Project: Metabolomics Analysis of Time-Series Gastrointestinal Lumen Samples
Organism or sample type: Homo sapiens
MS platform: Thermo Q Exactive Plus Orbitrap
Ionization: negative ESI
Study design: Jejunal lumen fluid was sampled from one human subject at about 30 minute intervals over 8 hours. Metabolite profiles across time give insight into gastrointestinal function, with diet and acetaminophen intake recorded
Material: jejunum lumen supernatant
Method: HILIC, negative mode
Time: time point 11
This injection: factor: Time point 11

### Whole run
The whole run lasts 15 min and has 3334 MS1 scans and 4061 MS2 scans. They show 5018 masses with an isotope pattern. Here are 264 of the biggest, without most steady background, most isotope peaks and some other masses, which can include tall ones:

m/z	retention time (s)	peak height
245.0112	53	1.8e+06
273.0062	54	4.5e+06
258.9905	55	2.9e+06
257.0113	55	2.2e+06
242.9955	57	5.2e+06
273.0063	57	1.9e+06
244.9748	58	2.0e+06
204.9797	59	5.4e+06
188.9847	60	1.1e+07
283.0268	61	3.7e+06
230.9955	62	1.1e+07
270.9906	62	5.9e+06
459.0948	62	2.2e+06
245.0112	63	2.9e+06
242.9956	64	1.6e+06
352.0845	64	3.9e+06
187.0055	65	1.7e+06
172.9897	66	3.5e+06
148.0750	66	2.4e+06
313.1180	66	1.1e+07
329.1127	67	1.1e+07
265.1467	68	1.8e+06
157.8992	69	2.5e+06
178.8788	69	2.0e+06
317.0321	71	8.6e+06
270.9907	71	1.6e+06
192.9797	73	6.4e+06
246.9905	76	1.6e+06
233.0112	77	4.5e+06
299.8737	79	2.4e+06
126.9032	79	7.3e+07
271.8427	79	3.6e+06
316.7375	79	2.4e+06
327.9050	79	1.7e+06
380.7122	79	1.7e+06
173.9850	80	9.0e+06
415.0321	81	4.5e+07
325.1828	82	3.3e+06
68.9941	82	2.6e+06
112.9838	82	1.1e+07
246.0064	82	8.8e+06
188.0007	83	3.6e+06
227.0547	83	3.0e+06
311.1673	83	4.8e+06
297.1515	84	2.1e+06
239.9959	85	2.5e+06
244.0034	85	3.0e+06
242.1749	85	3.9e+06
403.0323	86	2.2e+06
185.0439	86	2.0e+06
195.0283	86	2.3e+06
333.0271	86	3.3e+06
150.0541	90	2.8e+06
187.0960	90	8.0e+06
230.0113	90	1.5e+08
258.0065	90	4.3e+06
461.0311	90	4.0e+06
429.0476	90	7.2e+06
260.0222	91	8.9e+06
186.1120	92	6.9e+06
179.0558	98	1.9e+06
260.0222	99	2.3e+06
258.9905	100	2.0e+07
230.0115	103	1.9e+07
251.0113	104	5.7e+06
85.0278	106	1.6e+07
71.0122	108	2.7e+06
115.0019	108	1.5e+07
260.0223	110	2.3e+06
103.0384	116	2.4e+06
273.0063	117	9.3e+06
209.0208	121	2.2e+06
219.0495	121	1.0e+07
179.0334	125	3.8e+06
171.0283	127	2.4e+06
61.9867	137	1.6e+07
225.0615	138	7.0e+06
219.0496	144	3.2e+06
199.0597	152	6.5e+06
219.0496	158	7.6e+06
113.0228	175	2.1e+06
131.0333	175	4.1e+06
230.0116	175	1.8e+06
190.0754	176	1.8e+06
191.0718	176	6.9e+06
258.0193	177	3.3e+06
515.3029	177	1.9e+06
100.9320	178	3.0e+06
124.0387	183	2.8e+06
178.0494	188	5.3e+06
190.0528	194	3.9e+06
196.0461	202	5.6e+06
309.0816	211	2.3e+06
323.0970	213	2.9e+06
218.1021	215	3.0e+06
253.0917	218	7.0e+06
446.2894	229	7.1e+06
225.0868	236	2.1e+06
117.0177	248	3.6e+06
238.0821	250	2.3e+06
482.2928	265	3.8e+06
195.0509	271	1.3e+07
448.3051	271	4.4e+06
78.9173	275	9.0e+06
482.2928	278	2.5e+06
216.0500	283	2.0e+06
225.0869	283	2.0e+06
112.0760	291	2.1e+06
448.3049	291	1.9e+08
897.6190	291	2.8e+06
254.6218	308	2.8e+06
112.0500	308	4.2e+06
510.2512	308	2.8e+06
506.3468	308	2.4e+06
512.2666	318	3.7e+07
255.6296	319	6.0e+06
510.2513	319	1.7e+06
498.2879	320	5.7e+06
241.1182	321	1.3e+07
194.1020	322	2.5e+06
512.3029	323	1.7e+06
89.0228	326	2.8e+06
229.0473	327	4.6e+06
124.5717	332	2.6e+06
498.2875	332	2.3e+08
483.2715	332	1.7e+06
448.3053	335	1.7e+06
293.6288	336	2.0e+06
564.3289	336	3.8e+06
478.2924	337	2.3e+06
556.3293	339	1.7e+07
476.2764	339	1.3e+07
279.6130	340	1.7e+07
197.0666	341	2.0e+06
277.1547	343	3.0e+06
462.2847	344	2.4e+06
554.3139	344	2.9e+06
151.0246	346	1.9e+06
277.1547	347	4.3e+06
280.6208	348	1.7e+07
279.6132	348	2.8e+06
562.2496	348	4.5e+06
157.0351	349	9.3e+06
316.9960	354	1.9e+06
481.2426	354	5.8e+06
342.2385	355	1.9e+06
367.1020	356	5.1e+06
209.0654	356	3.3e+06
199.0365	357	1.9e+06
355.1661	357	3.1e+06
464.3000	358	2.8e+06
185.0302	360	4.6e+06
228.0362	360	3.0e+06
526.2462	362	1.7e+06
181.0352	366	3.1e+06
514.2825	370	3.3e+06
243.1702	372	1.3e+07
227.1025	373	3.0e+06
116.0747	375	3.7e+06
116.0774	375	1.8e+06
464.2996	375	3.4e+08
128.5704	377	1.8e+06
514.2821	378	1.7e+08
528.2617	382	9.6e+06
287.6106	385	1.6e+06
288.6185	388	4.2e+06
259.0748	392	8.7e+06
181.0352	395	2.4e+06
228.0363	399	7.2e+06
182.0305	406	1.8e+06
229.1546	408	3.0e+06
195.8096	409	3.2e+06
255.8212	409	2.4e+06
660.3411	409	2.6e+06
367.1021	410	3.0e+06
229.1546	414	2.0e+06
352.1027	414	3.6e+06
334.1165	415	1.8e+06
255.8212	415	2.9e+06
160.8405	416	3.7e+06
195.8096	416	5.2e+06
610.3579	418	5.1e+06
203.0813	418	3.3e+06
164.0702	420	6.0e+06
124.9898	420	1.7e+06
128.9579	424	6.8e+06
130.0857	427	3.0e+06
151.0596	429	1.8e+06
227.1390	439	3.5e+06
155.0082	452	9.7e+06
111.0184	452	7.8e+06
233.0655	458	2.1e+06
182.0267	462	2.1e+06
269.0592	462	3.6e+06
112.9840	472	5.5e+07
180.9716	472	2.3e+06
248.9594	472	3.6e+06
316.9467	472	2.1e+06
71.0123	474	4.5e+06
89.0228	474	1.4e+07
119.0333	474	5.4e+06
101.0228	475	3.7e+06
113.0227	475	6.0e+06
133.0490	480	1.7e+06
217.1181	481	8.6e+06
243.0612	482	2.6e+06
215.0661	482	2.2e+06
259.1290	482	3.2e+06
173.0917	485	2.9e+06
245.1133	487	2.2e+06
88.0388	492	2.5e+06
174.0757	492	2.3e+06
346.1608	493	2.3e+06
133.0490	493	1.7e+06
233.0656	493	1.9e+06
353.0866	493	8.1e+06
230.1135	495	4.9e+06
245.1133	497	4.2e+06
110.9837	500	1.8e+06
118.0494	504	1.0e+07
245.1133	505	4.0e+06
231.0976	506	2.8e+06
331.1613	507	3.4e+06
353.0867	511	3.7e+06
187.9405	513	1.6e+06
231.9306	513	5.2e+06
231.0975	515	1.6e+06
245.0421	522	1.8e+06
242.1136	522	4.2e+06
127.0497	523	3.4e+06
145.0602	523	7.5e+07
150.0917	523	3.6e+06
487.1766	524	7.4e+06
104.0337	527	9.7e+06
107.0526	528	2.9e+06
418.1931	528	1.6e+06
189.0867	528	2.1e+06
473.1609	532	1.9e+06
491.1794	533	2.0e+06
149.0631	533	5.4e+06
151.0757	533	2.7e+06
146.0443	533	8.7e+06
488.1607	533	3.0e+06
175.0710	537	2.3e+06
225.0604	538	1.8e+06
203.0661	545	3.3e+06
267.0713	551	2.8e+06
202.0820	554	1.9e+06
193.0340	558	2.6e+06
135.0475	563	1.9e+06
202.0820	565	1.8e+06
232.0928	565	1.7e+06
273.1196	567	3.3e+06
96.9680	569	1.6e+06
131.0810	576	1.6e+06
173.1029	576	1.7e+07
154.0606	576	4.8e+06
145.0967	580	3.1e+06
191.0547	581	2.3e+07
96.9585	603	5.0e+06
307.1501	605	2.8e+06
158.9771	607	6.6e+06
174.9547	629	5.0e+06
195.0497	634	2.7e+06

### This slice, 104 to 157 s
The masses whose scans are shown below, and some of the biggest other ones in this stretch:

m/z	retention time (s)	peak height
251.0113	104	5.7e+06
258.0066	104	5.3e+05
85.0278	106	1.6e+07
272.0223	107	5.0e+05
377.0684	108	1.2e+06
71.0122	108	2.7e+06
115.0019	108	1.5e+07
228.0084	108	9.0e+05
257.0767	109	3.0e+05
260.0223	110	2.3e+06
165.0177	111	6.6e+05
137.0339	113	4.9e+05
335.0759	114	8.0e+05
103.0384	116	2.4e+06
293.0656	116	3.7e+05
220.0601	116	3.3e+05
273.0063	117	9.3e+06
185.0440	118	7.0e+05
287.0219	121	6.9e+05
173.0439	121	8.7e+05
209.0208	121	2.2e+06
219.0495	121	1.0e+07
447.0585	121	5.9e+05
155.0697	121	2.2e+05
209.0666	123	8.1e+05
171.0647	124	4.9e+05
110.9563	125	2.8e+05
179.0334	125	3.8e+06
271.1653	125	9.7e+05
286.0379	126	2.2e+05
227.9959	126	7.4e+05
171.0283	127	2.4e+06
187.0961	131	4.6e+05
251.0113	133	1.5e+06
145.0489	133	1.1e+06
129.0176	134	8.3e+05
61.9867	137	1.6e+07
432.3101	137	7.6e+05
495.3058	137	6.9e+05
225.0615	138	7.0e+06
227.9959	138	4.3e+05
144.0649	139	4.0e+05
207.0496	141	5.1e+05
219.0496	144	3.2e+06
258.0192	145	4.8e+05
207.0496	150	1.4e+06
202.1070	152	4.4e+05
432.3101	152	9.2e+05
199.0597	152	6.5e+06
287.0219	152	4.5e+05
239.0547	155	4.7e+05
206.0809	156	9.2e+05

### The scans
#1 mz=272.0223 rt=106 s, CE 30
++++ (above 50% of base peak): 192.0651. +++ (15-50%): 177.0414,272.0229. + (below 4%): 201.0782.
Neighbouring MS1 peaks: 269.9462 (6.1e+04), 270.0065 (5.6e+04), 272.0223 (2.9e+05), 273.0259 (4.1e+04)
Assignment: Ion C10H10NO6S-, likely [M-H]- of C10H11NO6S; structure open.
Annotated peaks:
177.0414 C9H7NO3-•
192.0651 C10H10NO3-
272.0229 C10H10NO6S- precursor
Candidates for C10H11NO6S [M-H]-, with the chance of each:
COc1cc(C=CC(=O)NS(=O)(=O)O)ccc1O (in silico), p=0.15
not listed, p=0.85

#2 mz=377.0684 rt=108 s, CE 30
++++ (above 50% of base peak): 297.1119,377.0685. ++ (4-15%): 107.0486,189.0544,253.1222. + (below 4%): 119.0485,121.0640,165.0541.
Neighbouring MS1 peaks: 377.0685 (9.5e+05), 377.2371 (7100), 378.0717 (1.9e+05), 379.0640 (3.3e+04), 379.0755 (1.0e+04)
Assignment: Ion C18H17O7S-, likely [M-H]- of C18H18O7S; structure open.
Annotated peaks:
107.0486 C7H7O-
189.0544 C11H9O3-
253.1222 C17H17O2-
297.1119 C18H17O4-
377.0685 C18H17O7S- precursor
Candidates for C18H18O7S [M-H]-, with the chance of each:
Enterolactone 3''-sulfate, O=C1OCC(Cc2cccc(OS(=O)(=O)O)c2)C1Cc1cccc(O)c1, p=0.27
Enterolactone 3'-sulfate, O=C1OCC(Cc2cccc(O)c2)C1Cc1cccc(OS(=O)(=O)O)c1, p=0.27
not listed, p=0.46

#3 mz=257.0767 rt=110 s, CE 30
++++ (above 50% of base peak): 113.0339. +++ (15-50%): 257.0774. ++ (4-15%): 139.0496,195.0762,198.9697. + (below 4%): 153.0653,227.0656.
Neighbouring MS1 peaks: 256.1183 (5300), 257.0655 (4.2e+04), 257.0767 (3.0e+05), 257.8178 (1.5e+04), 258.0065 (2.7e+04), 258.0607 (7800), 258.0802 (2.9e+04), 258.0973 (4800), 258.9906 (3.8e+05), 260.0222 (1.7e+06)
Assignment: Ion C10H13N2O6-, likely [M-H]- of C10H14N2O6; structure open.
Annotated peaks:
113.0339 C4H5N2O2-
139.0496 C6H7N2O2-
195.0762 C9H11N2O3-
257.0774 C10H13N2O6- precursor

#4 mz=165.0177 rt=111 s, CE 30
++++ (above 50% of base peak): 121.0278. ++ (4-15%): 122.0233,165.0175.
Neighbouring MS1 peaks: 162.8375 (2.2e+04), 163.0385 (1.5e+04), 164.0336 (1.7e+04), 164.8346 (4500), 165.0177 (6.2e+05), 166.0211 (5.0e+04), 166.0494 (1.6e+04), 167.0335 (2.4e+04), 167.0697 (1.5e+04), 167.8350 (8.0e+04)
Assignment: Ion C8H5O4-, likely [M-H]- of C8H6O4; structure open.
Annotated peaks:
121.0278 C7H5O2-
165.0175 C8H5O4- precursor

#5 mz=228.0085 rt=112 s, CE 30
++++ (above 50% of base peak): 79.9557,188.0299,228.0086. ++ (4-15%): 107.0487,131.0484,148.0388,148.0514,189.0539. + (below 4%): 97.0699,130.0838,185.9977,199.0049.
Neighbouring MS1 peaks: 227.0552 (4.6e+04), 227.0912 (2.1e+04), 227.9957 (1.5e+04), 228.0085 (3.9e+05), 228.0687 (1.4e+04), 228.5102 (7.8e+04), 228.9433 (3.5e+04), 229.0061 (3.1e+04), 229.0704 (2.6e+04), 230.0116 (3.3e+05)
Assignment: Reads as multiply charged ion. This ion alone may not settle the call.

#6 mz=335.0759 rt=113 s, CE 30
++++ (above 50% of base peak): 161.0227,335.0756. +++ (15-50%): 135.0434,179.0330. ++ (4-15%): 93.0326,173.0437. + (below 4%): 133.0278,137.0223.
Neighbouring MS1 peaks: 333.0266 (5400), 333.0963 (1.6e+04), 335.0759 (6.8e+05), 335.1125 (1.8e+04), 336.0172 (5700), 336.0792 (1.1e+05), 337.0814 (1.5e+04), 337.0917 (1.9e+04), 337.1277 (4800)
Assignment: Ion C16H15O8-, likely [M-H]- of C16H16O8; structure open.
Annotated peaks:
93.0326 C6H5O-
135.0434 C8H7O2-
161.0227 C9H5O3-
173.0437 C7H9O5-
179.0330 C9H7O4-
335.0756 C16H15O8- precursor
Candidates for C16H16O8 [M-H]-, with the chance of each:
3-Caffeoylquinic acid lactone, O=C(C=Cc1ccc(O)c(O)c1)OC1CC2(O)CC(OC2=O)C1O, p=0.10
4-Caffeoyl-1,5-quinide, O=C(C=Cc1ccc(O)c(O)c1)OC1C(O)CC2(O)CC1OC2=O, p=0.09
4-o-caffeoylshikimic acid, O=C(C=Cc1ccc(O)c(O)c1)OC1C(O)C=C(C(=O)O)CC1O, p=0.04
Dactylifric acid, O=C(C=Cc1ccc(O)c(O)c1)OC1C=C(C(=O)O)CC(O)C1O, p=0.04
O=C(C=Cc1ccc(O)c(O)c1)OC1CC2(O)CC(O)C1OC2=O, p=0.03
not listed, p=0.70

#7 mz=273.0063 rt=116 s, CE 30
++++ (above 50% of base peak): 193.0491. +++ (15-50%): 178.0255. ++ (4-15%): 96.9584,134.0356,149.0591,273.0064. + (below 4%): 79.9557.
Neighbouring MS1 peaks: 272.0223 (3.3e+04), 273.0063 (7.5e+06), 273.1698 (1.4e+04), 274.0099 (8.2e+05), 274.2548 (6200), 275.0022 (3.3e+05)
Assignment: Ion C10H9O7S-, likely [M-H]- of C10H10O7S; structure open.
Annotated peaks:
96.9584 HO4S-
149.0591 C9H9O2-
178.0255 C9H6O4-•
193.0491 C10H9O4-
273.0064 C10H9O7S- precursor
Candidates for C10H10O7S [M-H]-, with the chance of each:
ferulic acid 4-sulfate, COc1cc(C=CC(=O)O)ccc1OS(=O)(=O)O, p=0.48
Isoferulic acid 3-sulfate, COc1ccc(C=CC(=O)O)cc1OS(=O)(=O)O, p=0.09
not listed, p=0.43

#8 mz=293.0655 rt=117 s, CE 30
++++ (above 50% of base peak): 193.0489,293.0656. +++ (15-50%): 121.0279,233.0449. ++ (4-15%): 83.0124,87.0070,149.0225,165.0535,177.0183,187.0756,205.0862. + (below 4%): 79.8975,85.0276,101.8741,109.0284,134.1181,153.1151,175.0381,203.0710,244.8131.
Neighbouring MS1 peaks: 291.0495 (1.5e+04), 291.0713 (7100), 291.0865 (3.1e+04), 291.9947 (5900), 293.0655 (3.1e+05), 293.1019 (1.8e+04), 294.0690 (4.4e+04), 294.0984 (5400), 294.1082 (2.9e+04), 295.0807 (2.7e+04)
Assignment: Ion formula C14H13O7-; adduct and structure open.
Annotated peaks:
83.0124 C4H3O2-
85.0276 C4H5O2-
87.0070 C3H3O3-
109.0284 C6H5O2-
121.0279 C7H5O2-
149.0225 C8H5O3-
165.0535 C9H9O3-
175.0381 C10H7O3-
177.0183 C9H5O4-
187.0756 C12H11O2-
193.0489 C10H9O4-
203.0710 C12H11O3-
205.0862 C12H13O3-
233.0449 C12H9O5-
293.0656 C14H13O7- precursor

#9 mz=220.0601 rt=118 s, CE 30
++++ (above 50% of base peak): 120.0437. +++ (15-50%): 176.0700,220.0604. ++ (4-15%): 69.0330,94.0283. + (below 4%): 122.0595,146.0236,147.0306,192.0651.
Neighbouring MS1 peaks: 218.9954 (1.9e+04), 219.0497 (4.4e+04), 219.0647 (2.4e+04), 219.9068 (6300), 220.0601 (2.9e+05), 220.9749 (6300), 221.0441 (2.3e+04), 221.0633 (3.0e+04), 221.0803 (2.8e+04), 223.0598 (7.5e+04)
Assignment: Tentative composition C11H10NO4-.
Annotated peaks:
69.0330 C4H5O-
94.0283 C5H4NO-
120.0437 C7H6NO-
176.0700 C10H10NO2-
220.0604 C11H10NO4- precursor

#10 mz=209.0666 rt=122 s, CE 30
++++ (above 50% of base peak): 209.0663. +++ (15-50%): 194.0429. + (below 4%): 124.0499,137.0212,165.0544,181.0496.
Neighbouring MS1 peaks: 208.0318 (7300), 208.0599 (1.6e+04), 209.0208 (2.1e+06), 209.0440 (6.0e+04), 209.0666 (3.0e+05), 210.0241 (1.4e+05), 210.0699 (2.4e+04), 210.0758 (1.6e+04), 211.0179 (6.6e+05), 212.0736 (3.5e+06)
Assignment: Ion formula C8H9N4O3-; adduct and structure open.
Annotated peaks:
124.0499 C5H6N3O-
194.0429 C7H6N4O3-•
209.0663 C8H9N4O3- precursor

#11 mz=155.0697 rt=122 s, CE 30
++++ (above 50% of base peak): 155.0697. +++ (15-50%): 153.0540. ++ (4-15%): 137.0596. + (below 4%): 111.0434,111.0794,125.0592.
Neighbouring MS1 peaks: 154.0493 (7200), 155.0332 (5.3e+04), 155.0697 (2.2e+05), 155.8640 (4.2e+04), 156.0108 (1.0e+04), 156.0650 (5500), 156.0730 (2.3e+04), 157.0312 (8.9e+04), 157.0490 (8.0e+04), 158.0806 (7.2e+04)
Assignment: Tentative composition C8H11O3-.

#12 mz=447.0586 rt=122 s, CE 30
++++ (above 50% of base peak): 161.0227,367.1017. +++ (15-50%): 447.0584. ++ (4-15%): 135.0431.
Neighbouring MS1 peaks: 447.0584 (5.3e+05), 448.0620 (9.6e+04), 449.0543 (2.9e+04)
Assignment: Ion C17H19O12S-, likely [M-H]- of C17H20O12S; structure open.
Annotated peaks:
135.0431 C8H7O2-
161.0227 C9H5O3-
367.1017 C17H19O9-
447.0584 C17H19O12S- precursor

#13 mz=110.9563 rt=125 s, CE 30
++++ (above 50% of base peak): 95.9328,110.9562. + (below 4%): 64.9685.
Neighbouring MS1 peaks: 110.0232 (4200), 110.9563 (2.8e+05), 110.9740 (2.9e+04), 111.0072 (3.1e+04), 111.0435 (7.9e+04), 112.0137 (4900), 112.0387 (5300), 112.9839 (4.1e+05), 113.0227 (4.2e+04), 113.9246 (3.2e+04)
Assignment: Reads as inorganic or metal-containing ion.

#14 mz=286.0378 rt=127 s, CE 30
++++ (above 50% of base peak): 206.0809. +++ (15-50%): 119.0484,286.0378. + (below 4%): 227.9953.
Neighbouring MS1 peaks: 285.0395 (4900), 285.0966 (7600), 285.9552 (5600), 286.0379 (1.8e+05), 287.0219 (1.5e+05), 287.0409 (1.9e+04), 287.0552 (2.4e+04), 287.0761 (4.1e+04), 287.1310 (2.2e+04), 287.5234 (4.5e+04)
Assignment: Ion C11H12NO6S-, likely [M-H]- of C11H13NO6S; structure open.
Annotated peaks:
119.0484 C8H7O-
206.0809 C11H12NO3-
286.0378 C11H12NO6S- precursor

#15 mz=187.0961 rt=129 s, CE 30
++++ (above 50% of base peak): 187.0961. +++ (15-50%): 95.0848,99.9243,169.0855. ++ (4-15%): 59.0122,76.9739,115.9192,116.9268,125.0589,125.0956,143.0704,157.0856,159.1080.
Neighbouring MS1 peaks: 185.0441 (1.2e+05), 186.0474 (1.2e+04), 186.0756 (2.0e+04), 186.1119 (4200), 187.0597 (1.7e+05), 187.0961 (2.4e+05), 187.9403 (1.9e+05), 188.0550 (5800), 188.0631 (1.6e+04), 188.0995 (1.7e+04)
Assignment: Tentative composition C9H15O4-. The call may need more than this one scan.
Annotated peaks:
59.0122 C2H3O2-
95.0848 C7H11-
125.0589 C7H9O2-
125.0956 C8H13O-
143.0704 C7H11O3-
157.0856 C8H13O3-
169.0855 C9H13O3-
187.0961 C9H15O4- precursor
Candidates for C9H16O4 [M-H]-, with the chance of each:
Azelaic acid, O=C(O)CCCCCCCC(=O)O, p=0.38
3-ethylheptanedioic acid, CCC(CCCC(=O)O)CC(=O)O, p=0.04
3,4-dimethylheptanedioic acid, CC(CCC(=O)O)C(C)CC(=O)O, p=0.04
not listed, p=0.54

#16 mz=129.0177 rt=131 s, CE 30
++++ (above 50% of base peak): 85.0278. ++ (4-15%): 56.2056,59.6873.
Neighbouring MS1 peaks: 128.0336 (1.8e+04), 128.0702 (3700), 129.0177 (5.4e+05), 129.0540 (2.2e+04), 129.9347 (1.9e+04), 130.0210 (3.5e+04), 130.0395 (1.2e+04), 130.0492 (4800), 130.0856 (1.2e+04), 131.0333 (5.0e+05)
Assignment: Ion C5H5O4-, likely [M-H]- of C5H6O4; structure open. This scan alone may not settle the call.
Annotated peaks:
85.0278 C4H5O2-
Candidates for C5H6O4 [M-H]-, with the chance of each:
2-hydroxy-3-(hydroxymethyl)-2H-furan-5-one, O=C1C=C(CO)C(O)O1, p=0.06
4H-1,3-dioxine-6-carboxylic acid, O=C(O)C1=CCOCO1, p=0.05
O=C1OCC(CO)=C1O (in silico), p=0.04
not listed, p=0.85

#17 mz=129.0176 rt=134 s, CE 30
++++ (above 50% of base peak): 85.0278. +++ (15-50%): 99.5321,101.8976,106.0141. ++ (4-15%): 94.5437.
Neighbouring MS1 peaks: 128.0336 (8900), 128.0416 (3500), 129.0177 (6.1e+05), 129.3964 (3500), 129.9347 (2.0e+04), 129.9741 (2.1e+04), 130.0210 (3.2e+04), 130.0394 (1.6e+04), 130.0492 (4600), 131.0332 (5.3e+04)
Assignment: Ion C5H5O4-, likely [M-H]- of C5H6O4; structure open. This scan alone may not settle the call.
Annotated peaks:
85.0278 C4H5O2-
Candidates for C5H6O4 [M-H]-, with the chance of each:
2-hydroxy-3-(hydroxymethyl)-2H-furan-5-one, O=C1C=C(CO)C(O)O1, p=0.06
4H-1,3-dioxine-6-carboxylic acid, O=C(O)C1=CCOCO1, p=0.05
O=C1OCC(CO)=C1O (in silico), p=0.03
not listed, p=0.86

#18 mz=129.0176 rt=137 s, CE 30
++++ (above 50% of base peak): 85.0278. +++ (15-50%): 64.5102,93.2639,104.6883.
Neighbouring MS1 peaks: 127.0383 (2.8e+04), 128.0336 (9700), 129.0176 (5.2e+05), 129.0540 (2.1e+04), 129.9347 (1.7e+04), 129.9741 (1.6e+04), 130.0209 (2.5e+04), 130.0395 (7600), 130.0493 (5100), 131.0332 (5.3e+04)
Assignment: Ion C5H5O4-, likely [M-H]- of C5H6O4; structure open. This scan alone may not settle the call.
Annotated peaks:
85.0278 C4H5O2-
Candidates for C5H6O4 [M-H]-, with the chance of each:
2-hydroxy-3-(hydroxymethyl)-2H-furan-5-one, O=C1C=C(CO)C(O)O1, p=0.06
4H-1,3-dioxine-6-carboxylic acid, O=C(O)C1=CCOCO1, p=0.05
O=C1OCC(CO)=C1O (in silico), p=0.04
not listed, p=0.85

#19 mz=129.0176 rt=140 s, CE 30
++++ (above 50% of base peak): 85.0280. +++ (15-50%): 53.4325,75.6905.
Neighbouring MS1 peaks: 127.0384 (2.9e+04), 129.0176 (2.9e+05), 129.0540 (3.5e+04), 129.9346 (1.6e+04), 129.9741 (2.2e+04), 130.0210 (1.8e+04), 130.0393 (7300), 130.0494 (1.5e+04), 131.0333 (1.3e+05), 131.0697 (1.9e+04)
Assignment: Ion C5H5O4-, likely [M-H]- of C5H6O4; structure open. This scan alone may not settle the call.
Annotated peaks:
85.0280 C4H5O2-
Candidates for C5H6O4 [M-H]-, with the chance of each:
2-hydroxy-3-(hydroxymethyl)-2H-furan-5-one, O=C1C=C(CO)C(O)O1, p=0.06
4H-1,3-dioxine-6-carboxylic acid, O=C(O)C1=CCOCO1, p=0.05
O=C1OCC(CO)=C1O (in silico), p=0.04
not listed, p=0.85

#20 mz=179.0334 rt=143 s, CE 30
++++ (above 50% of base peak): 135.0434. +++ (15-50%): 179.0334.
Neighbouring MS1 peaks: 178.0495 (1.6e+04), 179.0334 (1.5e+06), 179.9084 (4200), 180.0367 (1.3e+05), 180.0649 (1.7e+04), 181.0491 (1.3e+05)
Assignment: Ion C9H7O4-, likely [M-H]- of C9H8O4; structure open. This scan alone may not settle the call.
Annotated peaks:
135.0434 C8H7O2-
179.0334 C9H7O4- precursor
Candidates for C9H8O4 [M-H]-, with the chance of each:
Caffeic acid, O=C(O)C=Cc1ccc(O)c(O)c1, p=0.31
Umbellic acid, O=C(O)C=Cc1ccc(O)cc1O, p=0.05
2,5-Dihydroxycinnamic acid, O=C(O)C=Cc1cc(O)ccc1O, p=0.03
2,3-Dihydroxycinnamic acid, O=C(O)C=Cc1cccc(O)c1O, p=0.03
not listed, p=0.58

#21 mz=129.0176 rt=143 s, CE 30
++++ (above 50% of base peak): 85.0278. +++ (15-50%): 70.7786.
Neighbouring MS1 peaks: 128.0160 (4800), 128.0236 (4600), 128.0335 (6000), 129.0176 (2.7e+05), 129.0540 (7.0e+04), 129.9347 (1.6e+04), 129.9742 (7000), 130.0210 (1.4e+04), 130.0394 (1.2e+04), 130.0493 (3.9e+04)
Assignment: Ion C5H5O4-, likely [M-H]- of C5H6O4; structure open. This scan alone may not settle the call.
Annotated peaks:
85.0278 C4H5O2-
Candidates for C5H6O4 [M-H]-, with the chance of each:
2-hydroxy-3-(hydroxymethyl)-2H-furan-5-one, O=C1C=C(CO)C(O)O1, p=0.06
4H-1,3-dioxine-6-carboxylic acid, O=C(O)C1=CCOCO1, p=0.05
O=C1OCC(CO)=C1O (in silico), p=0.04
not listed, p=0.85

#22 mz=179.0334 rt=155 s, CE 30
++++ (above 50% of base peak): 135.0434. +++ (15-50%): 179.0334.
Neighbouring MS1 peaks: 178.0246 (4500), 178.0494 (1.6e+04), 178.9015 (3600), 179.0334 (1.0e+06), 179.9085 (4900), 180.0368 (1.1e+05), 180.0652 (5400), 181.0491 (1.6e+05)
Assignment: Ion C9H7O4-, likely [M-H]- of C9H8O4; structure open. This scan alone may not settle the call.
Annotated peaks:
135.0434 C8H7O2-
179.0334 C9H7O4- precursor
Candidates for C9H8O4 [M-H]-, with the chance of each:
Caffeic acid, O=C(O)C=Cc1ccc(O)c(O)c1, p=0.15
not listed, p=0.85

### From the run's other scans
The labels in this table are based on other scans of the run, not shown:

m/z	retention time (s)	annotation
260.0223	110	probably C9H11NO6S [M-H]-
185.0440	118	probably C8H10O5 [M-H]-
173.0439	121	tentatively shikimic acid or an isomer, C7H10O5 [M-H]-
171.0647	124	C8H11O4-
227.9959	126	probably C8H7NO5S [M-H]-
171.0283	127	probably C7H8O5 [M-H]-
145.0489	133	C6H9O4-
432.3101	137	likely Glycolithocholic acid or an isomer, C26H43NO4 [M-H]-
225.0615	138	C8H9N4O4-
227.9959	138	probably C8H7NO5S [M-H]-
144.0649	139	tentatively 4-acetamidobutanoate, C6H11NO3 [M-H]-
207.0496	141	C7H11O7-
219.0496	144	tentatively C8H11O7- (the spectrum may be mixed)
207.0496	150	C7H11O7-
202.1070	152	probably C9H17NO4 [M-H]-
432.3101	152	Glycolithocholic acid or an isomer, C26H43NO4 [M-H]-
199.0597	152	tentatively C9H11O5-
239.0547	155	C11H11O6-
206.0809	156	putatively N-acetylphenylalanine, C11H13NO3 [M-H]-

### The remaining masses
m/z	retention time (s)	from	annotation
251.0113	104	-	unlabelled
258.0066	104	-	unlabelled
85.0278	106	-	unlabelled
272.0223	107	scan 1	probably C10H11NO6S [M-H]-
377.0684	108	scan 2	probably C18H18O7S [M-H]-
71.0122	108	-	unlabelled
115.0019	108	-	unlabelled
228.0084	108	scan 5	probably a multiply charged ion
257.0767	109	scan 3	probably C10H14N2O6 [M-H]-
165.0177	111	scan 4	probably C8H6O4 [M-H]-
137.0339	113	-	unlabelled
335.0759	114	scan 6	probably C16H16O8 [M-H]-
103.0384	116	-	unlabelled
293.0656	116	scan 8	C14H13O7-
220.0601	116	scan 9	tentatively C11H10NO4-
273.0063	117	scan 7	probably C10H10O7S [M-H]-
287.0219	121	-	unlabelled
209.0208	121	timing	probably [M+Cl]- of the molecule that gives 173.0439 (tentatively shikimic acid or an isomer)
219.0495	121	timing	probably [M+HCOO]- of the molecule that gives 173.0439 (tentatively shikimic acid or an isomer)
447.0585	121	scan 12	probably C17H20O12S [M-H]-
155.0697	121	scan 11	tentatively C8H11O3-
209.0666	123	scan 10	C8H9N4O3-
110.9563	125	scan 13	probably an inorganic or metal-containing ion
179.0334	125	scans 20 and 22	probably C9H8O4 [M-H]-
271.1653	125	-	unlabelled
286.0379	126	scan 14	probably C11H13NO6S [M-H]-
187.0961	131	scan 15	tentatively C9H15O4-
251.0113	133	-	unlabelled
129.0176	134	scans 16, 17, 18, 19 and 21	probably C5H6O4 [M-H]-
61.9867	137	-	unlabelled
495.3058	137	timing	probably [M+NO3]- of the molecule that gives 432.3101 (likely Glycolithocholic acid or an isomer)
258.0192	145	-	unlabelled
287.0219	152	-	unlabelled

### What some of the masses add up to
- At 121 s, 3 masses probably come from one molecule, tentatively shikimic acid or an isomer (C7H10O5): 173.0439 [M-H]-, 219.0495 [M+HCOO]- and 209.0208 [M+Cl]-.
- At 137 s, 2 masses probably come from one molecule, likely Glycolithocholic acid or an isomer (C26H43NO4): 432.3101 [M-H]- and 495.3058 [M+NO3]-.